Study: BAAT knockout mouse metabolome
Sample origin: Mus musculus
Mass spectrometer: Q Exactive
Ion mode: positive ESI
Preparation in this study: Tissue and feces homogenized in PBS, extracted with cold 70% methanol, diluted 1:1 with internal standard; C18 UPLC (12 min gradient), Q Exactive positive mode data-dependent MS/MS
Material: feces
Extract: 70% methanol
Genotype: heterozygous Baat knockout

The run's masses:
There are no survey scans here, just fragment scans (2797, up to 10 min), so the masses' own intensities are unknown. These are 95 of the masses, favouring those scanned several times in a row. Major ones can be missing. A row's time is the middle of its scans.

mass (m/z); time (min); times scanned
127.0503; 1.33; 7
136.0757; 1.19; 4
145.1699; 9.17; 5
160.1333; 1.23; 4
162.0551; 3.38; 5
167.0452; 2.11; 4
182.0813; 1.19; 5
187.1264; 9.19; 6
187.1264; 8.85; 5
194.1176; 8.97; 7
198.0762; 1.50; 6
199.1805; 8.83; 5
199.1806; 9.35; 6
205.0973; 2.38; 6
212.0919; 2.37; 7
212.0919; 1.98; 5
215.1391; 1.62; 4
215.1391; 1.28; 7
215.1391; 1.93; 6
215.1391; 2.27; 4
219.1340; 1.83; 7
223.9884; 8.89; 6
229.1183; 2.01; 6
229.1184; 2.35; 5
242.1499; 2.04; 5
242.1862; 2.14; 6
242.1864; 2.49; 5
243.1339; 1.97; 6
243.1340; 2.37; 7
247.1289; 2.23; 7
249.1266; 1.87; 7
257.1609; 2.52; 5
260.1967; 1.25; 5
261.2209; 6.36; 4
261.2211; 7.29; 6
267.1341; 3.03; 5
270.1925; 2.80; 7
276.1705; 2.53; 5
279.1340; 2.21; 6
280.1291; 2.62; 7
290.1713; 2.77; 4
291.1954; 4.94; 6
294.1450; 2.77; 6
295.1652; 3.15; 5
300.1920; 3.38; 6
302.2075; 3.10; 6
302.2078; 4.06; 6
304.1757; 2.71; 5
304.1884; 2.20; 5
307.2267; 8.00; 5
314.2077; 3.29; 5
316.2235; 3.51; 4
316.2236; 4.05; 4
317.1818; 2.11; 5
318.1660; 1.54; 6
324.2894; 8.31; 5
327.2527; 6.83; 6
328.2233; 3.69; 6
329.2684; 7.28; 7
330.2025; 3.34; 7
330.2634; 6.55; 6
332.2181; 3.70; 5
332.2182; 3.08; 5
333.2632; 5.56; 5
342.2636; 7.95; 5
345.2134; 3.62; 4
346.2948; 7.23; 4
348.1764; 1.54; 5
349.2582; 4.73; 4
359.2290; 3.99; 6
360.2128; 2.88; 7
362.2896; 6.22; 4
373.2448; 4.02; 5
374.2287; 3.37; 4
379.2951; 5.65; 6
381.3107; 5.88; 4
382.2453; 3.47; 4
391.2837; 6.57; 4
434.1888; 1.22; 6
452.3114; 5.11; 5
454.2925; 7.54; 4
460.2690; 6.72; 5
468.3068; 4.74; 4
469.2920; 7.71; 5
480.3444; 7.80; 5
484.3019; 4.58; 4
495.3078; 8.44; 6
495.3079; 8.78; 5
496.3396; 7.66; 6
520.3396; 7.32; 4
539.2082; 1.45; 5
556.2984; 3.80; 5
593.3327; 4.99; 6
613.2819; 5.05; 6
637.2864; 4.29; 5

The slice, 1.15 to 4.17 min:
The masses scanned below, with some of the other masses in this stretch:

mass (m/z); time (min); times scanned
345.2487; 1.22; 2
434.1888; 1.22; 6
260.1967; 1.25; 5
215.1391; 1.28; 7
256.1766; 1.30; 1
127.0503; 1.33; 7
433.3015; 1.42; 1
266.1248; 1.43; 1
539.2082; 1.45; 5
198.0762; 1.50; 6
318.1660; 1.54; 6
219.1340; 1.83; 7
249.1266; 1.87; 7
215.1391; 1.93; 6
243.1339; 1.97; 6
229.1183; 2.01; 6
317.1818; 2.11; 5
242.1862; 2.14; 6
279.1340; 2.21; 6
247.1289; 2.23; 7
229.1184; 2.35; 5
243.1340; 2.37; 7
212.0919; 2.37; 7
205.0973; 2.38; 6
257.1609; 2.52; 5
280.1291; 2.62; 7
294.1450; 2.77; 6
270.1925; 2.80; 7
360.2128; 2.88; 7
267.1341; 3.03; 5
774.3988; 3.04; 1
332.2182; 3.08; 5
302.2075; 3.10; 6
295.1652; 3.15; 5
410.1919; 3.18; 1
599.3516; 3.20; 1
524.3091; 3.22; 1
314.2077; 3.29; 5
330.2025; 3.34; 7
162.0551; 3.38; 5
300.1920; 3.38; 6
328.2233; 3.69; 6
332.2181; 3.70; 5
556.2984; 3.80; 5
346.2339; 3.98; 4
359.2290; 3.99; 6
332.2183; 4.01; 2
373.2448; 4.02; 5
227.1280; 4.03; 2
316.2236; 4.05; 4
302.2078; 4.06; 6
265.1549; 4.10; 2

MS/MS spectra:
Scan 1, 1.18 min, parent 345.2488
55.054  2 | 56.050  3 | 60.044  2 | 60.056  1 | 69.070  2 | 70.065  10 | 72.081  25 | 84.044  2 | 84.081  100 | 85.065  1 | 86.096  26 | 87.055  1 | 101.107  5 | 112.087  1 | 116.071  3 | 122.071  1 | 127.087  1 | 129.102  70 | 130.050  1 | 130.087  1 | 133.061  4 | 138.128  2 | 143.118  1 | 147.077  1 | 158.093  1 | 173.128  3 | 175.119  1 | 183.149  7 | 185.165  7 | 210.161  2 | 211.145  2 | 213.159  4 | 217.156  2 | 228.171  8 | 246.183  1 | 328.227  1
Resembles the [M+H]+ spectrum of Lysylvaline (CC(C)C(NC(=O)C(N)CCCCN)C(=O)O, m/z 246.1812); the precursor differs by +C5H9NO. So [M+H]+ of C16H32N4O4. The formula is firmer than the structure.
Peak formulas, by exact mass: m/z 56.050 C3H6N+; m/z 60.044 C2H6NO+; m/z 69.070 C5H9+; m/z 70.065 C4H8N+; m/z 72.081 C4H10N+; m/z 84.044 C4H6NO+; m/z 84.081 C5H10N+; m/z 86.096 C5H12N+; m/z 87.055 C3H7N2O+; m/z 101.107 C5H13N2+; m/z 116.071 C5H10NO2+; m/z 129.102 C6H13N2O+; m/z 130.087 C6H12NO2+; m/z 143.118 C7H15N2O+; m/z 173.128 C8H17N2O2+; m/z 183.149 C10H19N2O+; m/z 185.165 C10H21N2O+; m/z 228.171 C11H22N3O2+

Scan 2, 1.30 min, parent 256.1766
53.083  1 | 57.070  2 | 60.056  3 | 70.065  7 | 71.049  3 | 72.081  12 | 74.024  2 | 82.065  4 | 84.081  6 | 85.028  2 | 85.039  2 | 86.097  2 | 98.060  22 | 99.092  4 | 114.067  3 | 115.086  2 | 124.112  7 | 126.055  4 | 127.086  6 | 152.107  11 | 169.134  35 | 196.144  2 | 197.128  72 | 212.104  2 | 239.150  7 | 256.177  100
Likely formula C11H21N5O2 ([M+H]+, ion C11H22N5O2+). Confidence 0.99.
Peak formulas, by exact mass: m/z 70.065 C4H8N+; m/z 71.049 C4H7O+; m/z 72.081 C4H10N+; m/z 82.065 C5H8N+; m/z 84.081 C5H10N+; m/z 98.060 C5H8NO+; m/z 99.092 C5H11N2+; m/z 124.112 C8H14N+; m/z 126.055 C6H8NO2+; m/z 127.086 C6H11N2O+; m/z 152.107 C9H14NO+; m/z 169.134 C9H17N2O+ (C2H5N3O lost); m/z 197.128 C10H17N2O2+ (CH5N3 lost); m/z 239.150 C11H19N4O2+ (NH3 lost); m/z 256.177 precursor
Candidates for C11H21N5O2 [M+H]+, with the chance of each: CC(C)C1NC(=O)C(CCCNC(=N)N)NC1=O (in silico): 0.20; something else: 0.80

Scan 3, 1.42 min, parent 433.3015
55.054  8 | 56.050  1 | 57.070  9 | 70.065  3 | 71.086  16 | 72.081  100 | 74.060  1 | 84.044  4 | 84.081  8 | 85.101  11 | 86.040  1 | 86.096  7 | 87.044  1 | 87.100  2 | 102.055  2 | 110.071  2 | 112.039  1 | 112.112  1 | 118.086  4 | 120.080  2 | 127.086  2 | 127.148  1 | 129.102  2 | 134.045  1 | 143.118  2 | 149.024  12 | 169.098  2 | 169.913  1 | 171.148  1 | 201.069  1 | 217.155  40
Ion formula C20H41N4O6+; adduct and structure open. Confidence 0.99.
Peak formulas, by exact mass: m/z 55.054 C4H7+; m/z 57.070 C4H9+; m/z 71.086 C5H11+; m/z 72.081 C4H10N+; m/z 84.081 C5H10N+; m/z 85.101 C6H13+; m/z 86.096 C5H12N+; m/z 118.086 C5H12NO2+; m/z 149.024 C8H5O3+; m/z 217.155 C10H21N2O3+

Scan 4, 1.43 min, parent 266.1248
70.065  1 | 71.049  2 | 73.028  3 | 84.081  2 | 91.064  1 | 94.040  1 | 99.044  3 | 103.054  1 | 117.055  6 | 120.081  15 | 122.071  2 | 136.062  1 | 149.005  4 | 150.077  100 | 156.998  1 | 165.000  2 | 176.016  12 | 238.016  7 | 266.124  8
Likely formula C11H15N5O3 ([M+H]+, ion C11H16N5O3+). Confidence 0.98.
Peak formulas, by exact mass: m/z 117.055 C5H9O3+; m/z 120.081 C8H10N+; m/z 150.077 C6H8N5+; m/z 266.124 precursor
Candidates for C11H15N5O3 [M+H]+, with the chance of each: N6-Methyl-deoxyadenosine, CNc1ncnc2c1ncn2C1CC(O)C(CO)O1: 0.18; something else: 0.82

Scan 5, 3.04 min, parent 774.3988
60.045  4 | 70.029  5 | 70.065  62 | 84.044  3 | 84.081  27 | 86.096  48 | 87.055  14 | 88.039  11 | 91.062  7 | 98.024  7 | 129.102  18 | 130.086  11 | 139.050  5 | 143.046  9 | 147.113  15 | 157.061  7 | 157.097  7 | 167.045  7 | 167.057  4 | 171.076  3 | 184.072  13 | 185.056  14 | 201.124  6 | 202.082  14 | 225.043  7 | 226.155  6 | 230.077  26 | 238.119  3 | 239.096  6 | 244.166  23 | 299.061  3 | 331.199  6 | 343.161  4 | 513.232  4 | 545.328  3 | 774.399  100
Likely formula C32H55N9O13 ([M+H]+, ion C32H56N9O13+). Confidence 0.91.
Peak formulas, by exact mass: m/z 60.045 C2H6NO+; m/z 70.029 C3H4NO+; m/z 70.065 C4H8N+; m/z 84.044 C4H6NO+; m/z 84.081 C5H10N+; m/z 86.096 C5H12N+; m/z 87.055 C3H7N2O+; m/z 88.039 C3H6NO2+; m/z 98.024 C4H4NO2+; m/z 129.102 C6H13N2O+; m/z 130.086 C6H12NO2+; m/z 139.050 C6H7N2O2+; m/z 143.046 C5H7N2O3+; m/z 147.113 C6H15N2O2+; m/z 157.061 C6H9N2O3+; m/z 157.097 C7H13N2O2+; m/z 167.045 C7H7N2O3+; m/z 167.057 C6H7N4O2+; m/z 171.076 C7H11N2O3+; m/z 184.072 C7H10N3O3+; m/z 185.056 C7H9N2O4+; m/z 201.124 C9H17N2O3+; m/z 202.082 C7H12N3O4+; m/z 225.043 C13H7NO3+•; m/z 226.155 C11H20N3O2+; m/z 230.077 C8H12N3O5+; m/z 238.119 C11H16N3O3+; m/z 244.166 C11H22N3O3+; m/z 774.399 precursor

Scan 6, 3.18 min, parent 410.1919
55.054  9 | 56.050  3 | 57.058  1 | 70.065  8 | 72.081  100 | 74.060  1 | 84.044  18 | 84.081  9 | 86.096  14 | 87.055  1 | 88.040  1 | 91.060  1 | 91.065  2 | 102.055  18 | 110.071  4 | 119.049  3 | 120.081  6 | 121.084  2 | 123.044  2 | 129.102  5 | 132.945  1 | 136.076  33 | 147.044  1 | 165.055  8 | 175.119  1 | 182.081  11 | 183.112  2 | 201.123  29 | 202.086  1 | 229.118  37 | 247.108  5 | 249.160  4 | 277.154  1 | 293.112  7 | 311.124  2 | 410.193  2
Likely formula C19H27N3O7 ([M+H]+, ion C19H28N3O7+). Confidence 0.98.
Peak formulas, by exact mass: m/z 55.054 C4H7+; m/z 70.065 C4H8N+; m/z 72.081 C4H10N+; m/z 84.044 C4H6NO+; m/z 84.081 C5H10N+; m/z 86.096 C5H12N+; m/z 102.055 C4H8NO2+; m/z 120.081 C8H10N+; m/z 129.102 C6H13N2O+; m/z 136.076 C8H10NO+; m/z 165.055 C9H9O3+; m/z 182.081 C9H12NO3+; m/z 201.123 C9H17N2O3+; m/z 229.118 C10H17N2O4+; m/z 247.108 C13H15N2O3+; m/z 293.112 C14H17N2O5+; m/z 410.193 precursor
Candidates for C19H27N3O7 [M+H]+, with the chance of each: Val-Glu-Tyr, CC(C)C(N)C(=O)NC(CCC(=O)O)C(=O)NC(Cc1ccc(O)cc1)C(=O)O: 0.48; Glu-Val-Tyr, CC(C)C(NC(=O)C(N)CCC(=O)O)C(=O)NC(Cc1ccc(O)cc1)C(=O)O: 0.08; something else: 0.44

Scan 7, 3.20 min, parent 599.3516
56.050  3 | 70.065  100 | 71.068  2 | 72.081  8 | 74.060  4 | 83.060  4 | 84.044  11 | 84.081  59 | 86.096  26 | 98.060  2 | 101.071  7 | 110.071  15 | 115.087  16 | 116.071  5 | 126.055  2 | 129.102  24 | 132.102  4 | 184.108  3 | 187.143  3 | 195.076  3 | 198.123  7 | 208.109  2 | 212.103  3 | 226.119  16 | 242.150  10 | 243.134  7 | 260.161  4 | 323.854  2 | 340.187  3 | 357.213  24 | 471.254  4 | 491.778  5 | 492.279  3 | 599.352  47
Likely formula C26H46N8O8 ([M+H]+, ion C26H47N8O8+). Confidence 0.97.
Peak formulas, by exact mass: m/z 70.065 C4H8N+; m/z 72.081 C4H10N+; m/z 74.060 C3H8NO+; m/z 84.044 C4H6NO+; m/z 84.081 C5H10N+; m/z 86.096 C5H12N+; m/z 101.071 C4H9N2O+; m/z 110.071 C5H8N3+; m/z 115.087 C5H11N2O+; m/z 116.071 C5H10NO2+; m/z 129.102 C6H13N2O+; m/z 132.102 C6H14NO2+; m/z 198.123 C9H16N3O2+; m/z 226.119 C10H16N3O3+; m/z 242.150 C11H20N3O3+; m/z 243.134 C11H19N2O4+; m/z 357.213 C16H29N4O5+; m/z 599.352 precursor
Candidates for C26H46N8O8 [M+H]+, with the chance of each: CC(C)CC(NC(=O)C(CCC(N)=O)NC(=O)C1CCCN1C(=O)C(CC(N)=O)NC(=O)C(N)CCCCN)C(=O)O (in silico): 0.07; CCC(C)C(NC(=O)C(CCC(N)=O)NC(=O)C1CCCN1C(=O)C(CC(N)=O)NC(=O)C(N)CCCCN)C(=O)O (in silico): 0.03; something else: 0.90

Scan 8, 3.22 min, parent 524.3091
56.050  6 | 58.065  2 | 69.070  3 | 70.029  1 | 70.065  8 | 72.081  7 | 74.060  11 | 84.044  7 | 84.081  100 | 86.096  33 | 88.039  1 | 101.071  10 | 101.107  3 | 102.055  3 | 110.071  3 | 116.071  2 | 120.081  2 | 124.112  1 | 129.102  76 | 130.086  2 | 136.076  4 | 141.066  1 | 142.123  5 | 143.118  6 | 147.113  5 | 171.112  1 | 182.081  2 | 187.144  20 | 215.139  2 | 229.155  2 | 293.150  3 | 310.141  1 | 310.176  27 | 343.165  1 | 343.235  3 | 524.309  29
Likely formula C25H41N5O7 ([M+H]+, ion C25H42N5O7+). Confidence 0.97.
Peak formulas, by exact mass: m/z 56.050 C3H6N+; m/z 70.065 C4H8N+; m/z 72.081 C4H10N+; m/z 74.060 C3H8NO+; m/z 84.044 C4H6NO+; m/z 84.081 C5H10N+; m/z 86.096 C5H12N+; m/z 101.071 C4H9N2O+; m/z 129.102 C6H13N2O+; m/z 136.076 C8H10NO+; m/z 142.123 C8H16NO+; m/z 143.118 C7H15N2O+; m/z 147.113 C6H15N2O2+; m/z 187.144 C9H19N2O2+; m/z 310.176 C15H24N3O4+; m/z 524.309 precursor
Candidates for C25H41N5O7 [M+H]+, with the chance of each: CCC(C)C(NC(=O)C(N)C(C)O)C(=O)NC(CCCCN)C(=O)NC(Cc1ccc(O)cc1)C(=O)O (in silico): 0.22; something else: 0.78

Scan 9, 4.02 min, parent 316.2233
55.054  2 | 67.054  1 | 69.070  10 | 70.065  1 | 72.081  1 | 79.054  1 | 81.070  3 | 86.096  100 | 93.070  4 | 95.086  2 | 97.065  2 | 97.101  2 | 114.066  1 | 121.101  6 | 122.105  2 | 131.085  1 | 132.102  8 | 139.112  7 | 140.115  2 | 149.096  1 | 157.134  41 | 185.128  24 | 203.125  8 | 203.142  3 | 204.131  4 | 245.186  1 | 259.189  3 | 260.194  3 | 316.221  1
Likely formula C15H29N3O4 ([M+H]+, ion C15H30N3O4+). Confidence 0.83.
Peak formulas, by exact mass: m/z 69.070 C5H9+; m/z 86.096 C5H12N+; m/z 93.070 C7H9+; m/z 121.101 C9H13+; m/z 132.102 C6H14NO2+; m/z 139.112 C9H15O+; m/z 157.134 C8H17N2O+; m/z 185.128 C9H17N2O2+; m/z 316.221 precursor

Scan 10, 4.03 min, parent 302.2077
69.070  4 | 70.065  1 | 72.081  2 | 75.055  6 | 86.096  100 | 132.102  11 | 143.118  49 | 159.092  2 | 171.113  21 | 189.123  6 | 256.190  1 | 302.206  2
Likely formula C14H27N3O4 ([M+H]+, ion C14H28N3O4+). Confidence 0.99.
Peak formulas, by exact mass: m/z 75.055 C2H7N2O+; m/z 86.096 C5H12N+; m/z 132.102 C6H14NO2+; m/z 143.118 C7H15N2O+; m/z 171.113 C8H15N2O2+; m/z 189.123 C8H17N2O3+; m/z 302.206 precursor
Candidates for C14H27N3O4 [M+H]+, with the chance of each: Gly-Ile-Ile, CCC(C)C(NC(=O)C(NC(=O)CN)C(C)CC)C(=O)O: 0.17; Gly-Leu-Ile, CCC(C)C(NC(=O)C(CC(C)C)NC(=O)CN)C(=O)O: 0.05; Gly-Ile-Leu, CCC(C)C(NC(=O)CN)C(=O)NC(CC(C)C)C(=O)O: 0.04; something else: 0.74

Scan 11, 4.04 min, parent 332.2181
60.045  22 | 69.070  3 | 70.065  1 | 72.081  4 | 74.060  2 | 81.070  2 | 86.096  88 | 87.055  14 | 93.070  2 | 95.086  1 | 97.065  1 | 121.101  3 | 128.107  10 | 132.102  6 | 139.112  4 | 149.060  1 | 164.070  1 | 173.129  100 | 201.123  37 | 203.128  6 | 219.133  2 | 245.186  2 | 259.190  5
Likely formula C15H29N3O5 ([M+H]+, ion C15H30N3O5+). Confidence 0.98. Likely class: Carboxylic acids and derivatives.
Peak formulas, by exact mass: m/z 60.045 C2H6NO+; m/z 72.081 C4H10N+; m/z 86.096 C5H12N+; m/z 87.055 C3H7N2O+; m/z 128.107 C7H14NO+; m/z 132.102 C6H14NO2+; m/z 173.129 C8H17N2O2+; m/z 201.123 C9H17N2O3+; m/z 259.190 C14H27O4+ (CH3N3O lost)
Candidates for C15H29N3O5 [M+H]+, with the chance of each: Ser-Ile-Ile, CCC(C)C(NC(=O)C(NC(=O)C(N)CO)C(C)CC)C(=O)O: 0.16; Ser-Ile-Leu, CCC(C)C(NC(=O)C(N)CO)C(=O)NC(CC(C)C)C(=O)O: 0.10; Ser-Leu-Leu, CC(C)CC(NC(=O)C(CC(C)C)NC(=O)C(N)CO)C(=O)O: 0.04; Ser-Leu-Ile, CCC(C)C(NC(=O)C(CC(C)C)NC(=O)C(N)CO)C(=O)O: 0.04; something else: 0.66

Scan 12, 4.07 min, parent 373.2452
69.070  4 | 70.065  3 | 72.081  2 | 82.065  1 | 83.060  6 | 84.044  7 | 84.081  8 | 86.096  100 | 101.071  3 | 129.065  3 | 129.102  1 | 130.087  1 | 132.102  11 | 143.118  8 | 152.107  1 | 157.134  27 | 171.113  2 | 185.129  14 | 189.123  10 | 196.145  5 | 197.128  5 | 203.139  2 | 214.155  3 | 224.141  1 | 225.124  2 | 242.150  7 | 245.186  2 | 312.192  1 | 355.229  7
Likely formula C17H32N4O5 ([M+H]+, ion C17H33N4O5+). Confidence 0.89.
Peak formulas, by exact mass: m/z 69.070 C5H9+; m/z 83.060 C4H7N2+; m/z 84.044 C4H6NO+; m/z 84.081 C5H10N+; m/z 86.096 C5H12N+; m/z 132.102 C6H14NO2+; m/z 143.118 C7H15N2O+; m/z 157.134 C8H17N2O+; m/z 185.129 C9H17N2O2+; m/z 189.123 C8H17N2O3+; m/z 196.145 C10H18N3O+; m/z 197.128 C10H17N2O2+; m/z 242.150 C11H20N3O3+

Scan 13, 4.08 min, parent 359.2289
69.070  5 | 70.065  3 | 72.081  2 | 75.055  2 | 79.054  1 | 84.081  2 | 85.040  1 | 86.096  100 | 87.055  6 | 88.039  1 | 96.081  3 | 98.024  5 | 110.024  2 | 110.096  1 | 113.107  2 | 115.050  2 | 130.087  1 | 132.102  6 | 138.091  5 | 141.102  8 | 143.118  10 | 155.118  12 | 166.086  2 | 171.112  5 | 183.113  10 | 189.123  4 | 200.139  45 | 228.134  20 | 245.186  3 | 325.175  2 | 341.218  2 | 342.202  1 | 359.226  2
Likely formula C16H30N4O5 ([M+H]+, ion C16H31N4O5+). Confidence 1.00. Likely class: Polypeptides.
Peak formulas, by exact mass: m/z 69.070 C5H9+; m/z 86.096 C5H12N+; m/z 87.055 C3H7N2O+; m/z 98.024 C4H4NO2+; m/z 132.102 C6H14NO2+; m/z 138.091 C8H12NO+; m/z 141.102 C7H13N2O+; m/z 143.118 C7H15N2O+; m/z 155.118 C8H15N2O+; m/z 171.112 C8H15N2O2+; m/z 183.113 C9H15N2O2+; m/z 189.123 C8H17N2O3+; m/z 200.139 C9H18N3O2+; m/z 228.134 C10H18N3O3+; m/z 359.226 precursor
Candidates for C16H30N4O5 [M+H]+, with the chance of each: Asn-Ile-Ile, CCC(C)C(NC(=O)C(NC(=O)C(N)CC(N)=O)C(C)CC)C(=O)O: 0.10; Asn-Ile-Leu, CCC(C)C(NC(=O)C(N)CC(N)=O)C(=O)NC(CC(C)C)C(=O)O: 0.04; Asn-Leu-Ile, CCC(C)C(NC(=O)C(CC(C)C)NC(=O)C(N)CC(N)=O)C(=O)O: 0.04; something else: 0.82

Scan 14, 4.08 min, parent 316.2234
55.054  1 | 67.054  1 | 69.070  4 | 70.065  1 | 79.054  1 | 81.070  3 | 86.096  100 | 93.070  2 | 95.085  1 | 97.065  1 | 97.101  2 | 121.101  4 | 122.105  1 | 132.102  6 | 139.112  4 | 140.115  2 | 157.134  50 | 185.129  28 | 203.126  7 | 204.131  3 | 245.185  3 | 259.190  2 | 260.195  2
Likely formula C15H29N3O4 ([M+H]+, ion C15H30N3O4+). Confidence 0.83.
Peak formulas, by exact mass: m/z 69.070 C5H9+; m/z 86.096 C5H12N+; m/z 121.101 C9H13+; m/z 132.102 C6H14NO2+; m/z 139.112 C9H15O+; m/z 157.134 C8H17N2O+; m/z 185.129 C9H17N2O2+

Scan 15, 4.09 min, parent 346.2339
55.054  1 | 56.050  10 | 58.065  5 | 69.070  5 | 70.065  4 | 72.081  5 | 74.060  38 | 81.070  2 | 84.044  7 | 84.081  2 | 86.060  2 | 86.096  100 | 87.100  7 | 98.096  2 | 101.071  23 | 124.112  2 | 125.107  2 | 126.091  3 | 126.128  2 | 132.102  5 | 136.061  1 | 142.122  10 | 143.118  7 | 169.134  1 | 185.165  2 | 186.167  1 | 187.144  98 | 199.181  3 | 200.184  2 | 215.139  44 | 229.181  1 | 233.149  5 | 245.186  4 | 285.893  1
Likely formula C16H31N3O5 ([M+H]+, ion C16H32N3O5+). Confidence 1.00. Likely class: Polypeptides.
Peak formulas, by exact mass: m/z 56.050 C3H6N+; m/z 58.065 C3H8N+; m/z 69.070 C5H9+; m/z 72.081 C4H10N+; m/z 74.060 C3H8NO+; m/z 84.044 C4H6NO+; m/z 86.096 C5H12N+; m/z 101.071 C4H9N2O+; m/z 132.102 C6H14NO2+; m/z 142.122 C8H16NO+; m/z 143.118 C7H15N2O+; m/z 187.144 C9H19N2O2+; m/z 215.139 C10H19N2O3+; m/z 233.149 C10H21N2O4+
Candidates for C16H31N3O5 [M+H]+, with the chance of each: Thr-Ile-Ile, CCC(C)C(NC(=O)C(NC(=O)C(N)C(C)O)C(C)CC)C(=O)O: 0.13; Thr-Ile-Leu, CCC(C)C(NC(=O)C(N)C(C)O)C(=O)NC(CC(C)C)C(=O)O: 0.07; Thr-Leu-Ile, CCC(C)C(NC(=O)C(CC(C)C)NC(=O)C(N)C(C)O)C(=O)O: 0.05; something else: 0.75

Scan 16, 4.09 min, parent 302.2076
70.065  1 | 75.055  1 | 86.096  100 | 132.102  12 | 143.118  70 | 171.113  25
Likely formula C14H27N3O4 ([M+H]+, ion C14H28N3O4+). Confidence 0.99.
Peak formulas, by exact mass: m/z 86.096 C5H12N+; m/z 132.102 C6H14NO2+; m/z 143.118 C7H15N2O+; m/z 171.113 C8H15N2O2+
Candidates for C14H27N3O4 [M+H]+, with the chance of each: Gly-Ile-Ile, CCC(C)C(NC(=O)C(NC(=O)CN)C(C)CC)C(=O)O: 0.17; Gly-Leu-Ile, CCC(C)C(NC(=O)C(CC(C)C)NC(=O)CN)C(=O)O: 0.05; Gly-Ile-Leu, CCC(C)C(NC(=O)CN)C(=O)NC(CC(C)C)C(=O)O: 0.04; something else: 0.74

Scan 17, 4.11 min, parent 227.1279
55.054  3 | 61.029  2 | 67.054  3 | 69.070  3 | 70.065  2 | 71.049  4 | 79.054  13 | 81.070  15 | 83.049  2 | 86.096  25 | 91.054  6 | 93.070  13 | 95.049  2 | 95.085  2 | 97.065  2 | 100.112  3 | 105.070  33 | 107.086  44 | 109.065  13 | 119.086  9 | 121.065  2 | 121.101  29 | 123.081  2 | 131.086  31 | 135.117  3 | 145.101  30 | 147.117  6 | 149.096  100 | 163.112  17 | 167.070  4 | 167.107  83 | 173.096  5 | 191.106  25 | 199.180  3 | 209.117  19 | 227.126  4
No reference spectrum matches. No formula scored well. Neutral losses: H2O to 209.117, 2 H2O to 191.106, C2H4O2 to 167.107, CH2O2 + H2O to 163.112. Low-mass fragments fit 163.112 C11H15O+, 149.096 C10H13O+, 147.117 C11H15+, 121.101 C9H13+, 119.086 C9H11+, 109.065 C7H9O+, 107.086 C8H11+, 105.070 C8H9+, 93.070 C7H9+, 91.054 C7H7+, 86.096 C5H12N+, 81.070 C6H9+, 79.054 C6H7+.

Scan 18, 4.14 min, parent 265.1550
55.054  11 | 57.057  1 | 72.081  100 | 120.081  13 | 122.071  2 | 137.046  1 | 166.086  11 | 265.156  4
Likely Valylphenylalanine, CC(C)C(N)C(=O)NC(Cc1ccccc1)C(=O)O or a close isomer (C14H20N2O3, [M+H]+). Confidence 0.77.
Peak formulas, by exact mass: m/z 55.054 C4H7+; m/z 72.081 C4H10N+; m/z 120.081 C8H10N+; m/z 166.086 C9H12NO2+ (C5H9NO lost); m/z 265.156 precursor

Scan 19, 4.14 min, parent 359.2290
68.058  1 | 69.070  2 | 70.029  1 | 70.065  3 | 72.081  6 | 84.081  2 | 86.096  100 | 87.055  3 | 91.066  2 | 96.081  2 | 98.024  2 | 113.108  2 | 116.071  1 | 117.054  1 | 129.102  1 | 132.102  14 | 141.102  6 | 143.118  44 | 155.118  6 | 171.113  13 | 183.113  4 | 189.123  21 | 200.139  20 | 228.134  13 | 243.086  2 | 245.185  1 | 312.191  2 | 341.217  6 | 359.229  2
Likely formula C16H30N4O5 ([M+H]+, ion C16H31N4O5+). Confidence 0.97.
Peak formulas, by exact mass: m/z 72.081 C4H10N+; m/z 86.096 C5H12N+; m/z 132.102 C6H14NO2+; m/z 141.102 C7H13N2O+; m/z 143.118 C7H15N2O+; m/z 155.118 C8H15N2O+; m/z 171.113 C8H15N2O2+; m/z 183.113 C9H15N2O2+; m/z 189.123 C8H17N2O3+; m/z 200.139 C9H18N3O2+; m/z 228.134 C10H18N3O3+; m/z 341.217 C16H29N4O4+ (H2O lost); m/z 359.229 precursor
Candidates for C16H30N4O5 [M+H]+, with the chance of each: Asn-Ile-Ile, CCC(C)C(NC(=O)C(NC(=O)C(N)CC(N)=O)C(C)CC)C(=O)O: 0.10; Asn-Ile-Leu, CCC(C)C(NC(=O)C(N)CC(N)=O)C(=O)NC(CC(C)C)C(=O)O: 0.04; Asn-Leu-Ile, CCC(C)C(NC(=O)C(CC(C)C)NC(=O)C(N)CC(N)=O)C(=O)O: 0.04; something else: 0.82

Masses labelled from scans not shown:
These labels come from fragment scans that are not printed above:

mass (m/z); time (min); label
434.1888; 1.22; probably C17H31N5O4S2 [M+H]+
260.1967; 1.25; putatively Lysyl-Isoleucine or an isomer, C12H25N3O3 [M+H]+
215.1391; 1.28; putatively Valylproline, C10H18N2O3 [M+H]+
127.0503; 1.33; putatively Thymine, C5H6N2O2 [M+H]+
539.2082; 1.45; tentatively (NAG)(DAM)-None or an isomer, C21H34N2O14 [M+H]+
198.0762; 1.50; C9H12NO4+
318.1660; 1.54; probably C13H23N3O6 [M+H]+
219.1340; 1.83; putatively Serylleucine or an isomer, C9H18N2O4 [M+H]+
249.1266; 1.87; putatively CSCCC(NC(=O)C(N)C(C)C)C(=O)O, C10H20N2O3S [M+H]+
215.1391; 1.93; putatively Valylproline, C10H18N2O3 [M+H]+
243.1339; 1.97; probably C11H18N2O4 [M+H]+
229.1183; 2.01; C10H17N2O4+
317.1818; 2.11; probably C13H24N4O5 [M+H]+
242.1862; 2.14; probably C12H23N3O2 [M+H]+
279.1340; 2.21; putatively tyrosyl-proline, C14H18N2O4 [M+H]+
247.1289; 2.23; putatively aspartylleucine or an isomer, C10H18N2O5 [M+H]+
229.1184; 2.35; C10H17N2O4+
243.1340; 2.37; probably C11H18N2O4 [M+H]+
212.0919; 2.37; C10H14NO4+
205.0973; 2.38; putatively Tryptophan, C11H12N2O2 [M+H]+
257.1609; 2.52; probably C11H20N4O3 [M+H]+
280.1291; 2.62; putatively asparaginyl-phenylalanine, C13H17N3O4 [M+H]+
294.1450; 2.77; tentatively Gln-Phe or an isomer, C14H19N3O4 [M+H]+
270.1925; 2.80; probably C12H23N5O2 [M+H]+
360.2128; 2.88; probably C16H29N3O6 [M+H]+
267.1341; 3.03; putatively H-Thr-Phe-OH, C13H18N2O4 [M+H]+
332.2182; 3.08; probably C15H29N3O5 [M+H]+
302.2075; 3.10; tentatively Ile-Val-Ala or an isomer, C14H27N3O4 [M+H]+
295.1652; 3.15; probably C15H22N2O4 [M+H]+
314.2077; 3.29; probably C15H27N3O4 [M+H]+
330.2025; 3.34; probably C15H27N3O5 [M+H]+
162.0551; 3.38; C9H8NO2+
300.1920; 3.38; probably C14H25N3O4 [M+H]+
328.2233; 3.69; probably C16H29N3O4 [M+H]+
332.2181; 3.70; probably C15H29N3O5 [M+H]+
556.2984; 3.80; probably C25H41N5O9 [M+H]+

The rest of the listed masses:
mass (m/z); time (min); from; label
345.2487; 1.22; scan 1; probably C16H32N4O4 [M+H]+
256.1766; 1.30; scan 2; probably C11H21N5O2 [M+H]+
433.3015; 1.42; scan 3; C20H41N4O6+
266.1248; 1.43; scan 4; probably C11H15N5O3 [M+H]+
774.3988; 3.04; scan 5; probably C32H55N9O13 [M+H]+
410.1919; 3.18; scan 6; probably C19H27N3O7 [M+H]+
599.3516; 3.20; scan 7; probably C26H46N8O8 [M+H]+
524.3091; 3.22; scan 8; probably C25H41N5O7 [M+H]+
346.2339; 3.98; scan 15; probably C16H31N3O5 [M+H]+
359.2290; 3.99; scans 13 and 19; probably C16H30N4O5 [M+H]+
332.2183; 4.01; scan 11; probably C15H29N3O5 [M+H]+
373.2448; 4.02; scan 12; probably C17H32N4O5 [M+H]+
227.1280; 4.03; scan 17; unassigned
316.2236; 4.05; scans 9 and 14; probably C15H29N3O4 [M+H]+
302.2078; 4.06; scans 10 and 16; probably C14H27N3O4 [M+H]+
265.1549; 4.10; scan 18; likely Valylphenylalanine or an isomer, C14H20N2O3 [M+H]+